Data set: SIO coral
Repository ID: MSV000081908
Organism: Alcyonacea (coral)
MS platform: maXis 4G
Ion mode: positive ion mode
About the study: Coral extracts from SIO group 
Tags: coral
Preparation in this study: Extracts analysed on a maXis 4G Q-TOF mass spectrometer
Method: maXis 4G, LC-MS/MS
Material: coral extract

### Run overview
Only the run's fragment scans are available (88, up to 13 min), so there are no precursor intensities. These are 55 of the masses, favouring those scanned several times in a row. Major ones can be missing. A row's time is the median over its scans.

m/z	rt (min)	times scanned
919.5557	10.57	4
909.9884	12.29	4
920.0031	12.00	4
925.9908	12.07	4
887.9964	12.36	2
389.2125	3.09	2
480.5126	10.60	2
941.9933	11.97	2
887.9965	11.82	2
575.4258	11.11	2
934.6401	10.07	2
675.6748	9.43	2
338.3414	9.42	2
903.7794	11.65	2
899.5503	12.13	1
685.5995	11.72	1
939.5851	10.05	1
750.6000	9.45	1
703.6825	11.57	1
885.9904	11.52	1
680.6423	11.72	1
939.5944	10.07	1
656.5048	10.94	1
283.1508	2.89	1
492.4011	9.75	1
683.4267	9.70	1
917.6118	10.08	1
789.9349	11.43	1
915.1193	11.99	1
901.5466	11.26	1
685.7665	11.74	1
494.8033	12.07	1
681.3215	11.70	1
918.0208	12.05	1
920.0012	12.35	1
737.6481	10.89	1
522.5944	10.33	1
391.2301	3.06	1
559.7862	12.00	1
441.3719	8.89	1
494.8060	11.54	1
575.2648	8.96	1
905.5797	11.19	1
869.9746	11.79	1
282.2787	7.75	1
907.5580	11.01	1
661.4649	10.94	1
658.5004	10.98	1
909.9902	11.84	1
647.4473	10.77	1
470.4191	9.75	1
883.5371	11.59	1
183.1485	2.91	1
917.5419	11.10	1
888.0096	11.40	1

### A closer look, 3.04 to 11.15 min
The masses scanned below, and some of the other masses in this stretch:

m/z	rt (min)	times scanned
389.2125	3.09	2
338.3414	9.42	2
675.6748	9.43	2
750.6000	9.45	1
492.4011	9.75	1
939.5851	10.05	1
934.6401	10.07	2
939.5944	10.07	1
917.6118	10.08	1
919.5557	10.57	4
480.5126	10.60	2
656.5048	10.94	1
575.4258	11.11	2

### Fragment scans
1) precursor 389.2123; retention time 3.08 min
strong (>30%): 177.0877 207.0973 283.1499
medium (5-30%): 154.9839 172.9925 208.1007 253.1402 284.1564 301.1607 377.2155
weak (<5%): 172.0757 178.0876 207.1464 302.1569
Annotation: Likely formula C15H28N6O6 ([M+H]+, ion C15H29N6O6+). Confidence 0.85.
Possible structures for C15H28N6O6 [M+H]+ (probability):
- COCN(COC)c1nc(N(COC)COC)nc(N2COC(C)OC2)n1 (0.10)
- COCN(COC)c1nc(N(COC)COC)nc(N(COC)C(C)=O)n1 (in silico) (0.03)
- not listed (0.87)
Annotated peaks:
- m/z 177.0877 C7H9N6+
- m/z 253.1402 C10H17N6O2+
- m/z 283.1499 C11H19N6O3+
- m/z 284.1564 C8H22N5O6+
- m/z 301.1607 C11H21N6O4+ loss of C4H8O2

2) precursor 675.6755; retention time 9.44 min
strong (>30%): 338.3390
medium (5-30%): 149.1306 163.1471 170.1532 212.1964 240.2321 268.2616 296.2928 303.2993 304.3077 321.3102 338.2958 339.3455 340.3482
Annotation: Tentative composition C44H87N2O2+. Confidence 0.54.
Annotated peaks:
- m/z 163.1471 C12H19+
- m/z 170.1532 C10H20NO+
- m/z 240.2321 C15H30NO+
- m/z 268.2616 C17H34NO+
- m/z 296.2928 C19H38NO+
- m/z 303.2993 C17H39N2O2+
- m/z 338.2958 C25H38+•
- m/z 338.3390 C22H44NO+

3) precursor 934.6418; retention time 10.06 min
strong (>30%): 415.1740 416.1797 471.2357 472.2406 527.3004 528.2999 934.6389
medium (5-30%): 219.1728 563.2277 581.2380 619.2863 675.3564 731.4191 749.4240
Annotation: [M+NH4]+ of C56H84O10; a weak lead is CC(C)(C)c1cc(CCC(=O)OCC(CO)(COC(=O)CCc2cc(C(C)(C)C)c(O)c(C(C)(C)C)c2)COC(=O)CCc2cc(C(C)(C)C)c(O)c(C(C)(C)C)c2)cc(C(C)(C)C)c1O or something close to it. This ion alone may not settle the call. Confidence 0.51.
Annotated peaks:
- m/z 219.1728 C15H23O+
- m/z 415.1740 C23H27O7+
- m/z 471.2357 C27H35O7+
- m/z 527.3004 C31H43O7+
- m/z 581.2380 C32H37O10+
- m/z 749.4240 C44H61O10+
- m/z 934.6389 C56H88NO10+ (precursor)

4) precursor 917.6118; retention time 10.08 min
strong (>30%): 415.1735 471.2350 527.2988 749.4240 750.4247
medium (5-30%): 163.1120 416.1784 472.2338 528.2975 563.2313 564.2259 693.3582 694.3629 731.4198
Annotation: Appears at about the same time as scan 3, and together they fit one molecule, C56H84O10, as [M+NH4]+ there and [M+H]+ here. Tentatively CC(C)(C)c1cc(CCC(=O)OCC(CO)(COC(=O)CCc2cc(C(C)(C)C)c(O)c(C(C)(C)C)c2)COC(=O)CCc2cc(C(C)(C)C)c(O)c(C(C)(C)C)c2)cc(C(C)(C)C)c1O (C56H84O10, [M+H]+). Confidence 0.65.
Possible structures for C56H84O10 [M+H]+ (probability):
- CC(C)(C)c1cc(CCC(=O)OCC(CO)(COC(=O)CCc2cc(C(C)(C)C)c(O)c(C(C)(C)C)c2)COC(=O)CCc2cc(C(C)(C)C)c(O)c(C(C)(C)C)c2)cc(C(C)(C)C)c1O (0.65)
- not listed (0.35)
Annotated peaks:
- m/z 163.1120 C11H15O+
- m/z 415.1735 C23H27O7+
- m/z 471.2350 C27H35O7+
- m/z 527.2988 C31H43O7+
- m/z 693.3582 C40H53O10+
- m/z 749.4240 C44H61O10+

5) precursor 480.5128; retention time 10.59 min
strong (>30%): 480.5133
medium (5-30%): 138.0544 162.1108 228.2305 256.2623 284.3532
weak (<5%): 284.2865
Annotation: [M+H]+ of C32H65NO; a weak lead is N-hexadecylhexadecanamide, CCCCCCCCCCCCCCCCNC(=O)CCCCCCCCCCCCCCC or something close to it. This scan alone may not settle the call. Confidence 0.52.
Annotated peaks:
- m/z 228.2305 C14H30NO+
- m/z 256.2623 C16H34NO+
- m/z 480.5133 C32H66NO+ (precursor)

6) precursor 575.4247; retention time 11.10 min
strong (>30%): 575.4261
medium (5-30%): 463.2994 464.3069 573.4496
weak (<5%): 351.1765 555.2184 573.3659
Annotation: Tentative composition C33H60NaO6+. This scan alone may not settle the call. Confidence 0.84.
Annotated peaks:
- m/z 351.1765 C17H28NaO6+
- m/z 463.2994 C25H44NaO6+
- m/z 575.4261 C33H60NaO6+ (precursor)

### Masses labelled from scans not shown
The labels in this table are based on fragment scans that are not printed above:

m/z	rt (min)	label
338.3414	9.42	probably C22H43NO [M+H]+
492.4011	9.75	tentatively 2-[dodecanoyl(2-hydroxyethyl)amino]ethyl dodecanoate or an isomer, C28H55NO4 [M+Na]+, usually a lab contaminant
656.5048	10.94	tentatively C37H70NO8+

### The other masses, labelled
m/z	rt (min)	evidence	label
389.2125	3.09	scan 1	probably C15H28N6O6 [M+H]+
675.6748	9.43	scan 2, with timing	probably [2M+H]+ of the molecule that gives 338.3414 (C22H43NO)
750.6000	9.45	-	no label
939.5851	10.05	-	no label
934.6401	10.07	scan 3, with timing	probably [M+NH4]+ of the molecule that gives 917.6118 (C56H84O10), usually a lab contaminant
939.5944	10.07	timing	probably [M+Na]+ of the molecule that gives 917.6118 (C56H84O10), usually a lab contaminant
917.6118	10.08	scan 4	tentatively CC(C)(C)c1cc(CCC(=O)OCC(CO)(COC(=O)CCc2cc(C(C)(C)C)c(O)c(C(C)(C)C)c2)COC(=O)CCc2cc(C(C)(C)C)c(O)c(C(C)(C)C)c2)cc(C(C)(C)C)c1O, C56H84O10 [M+H]+, usually a lab contaminant
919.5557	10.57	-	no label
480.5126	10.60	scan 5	tentatively N-hexadecylhexadecanamide or an isomer, C32H65NO [M+H]+, usually a lab contaminant
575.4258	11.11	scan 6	tentatively C33H60NaO6+

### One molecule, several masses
- At 9.42 min, 2 masses probably come from one molecule, C22H43NO: 338.3414 [M+H]+ and 675.6748 [2M+H]+.
- At 10.08 min, 3 masses probably come from one molecule, tentatively CC(C)(C)c1cc(CCC(=O)OCC(CO)(COC(=O)CCc2cc(C(C)(C)C)c(O)c(C(C)(C)C)c2)COC(=O)CCc2cc(C(C)(C)C)c(O)c(C(C)(C)C)c2)cc(C(C)(C)C)c1O (C56H84O10), usually a lab contaminant: 917.6118 [M+H]+, 939.5944 [M+Na]+ and 934.6401 [M+NH4]+.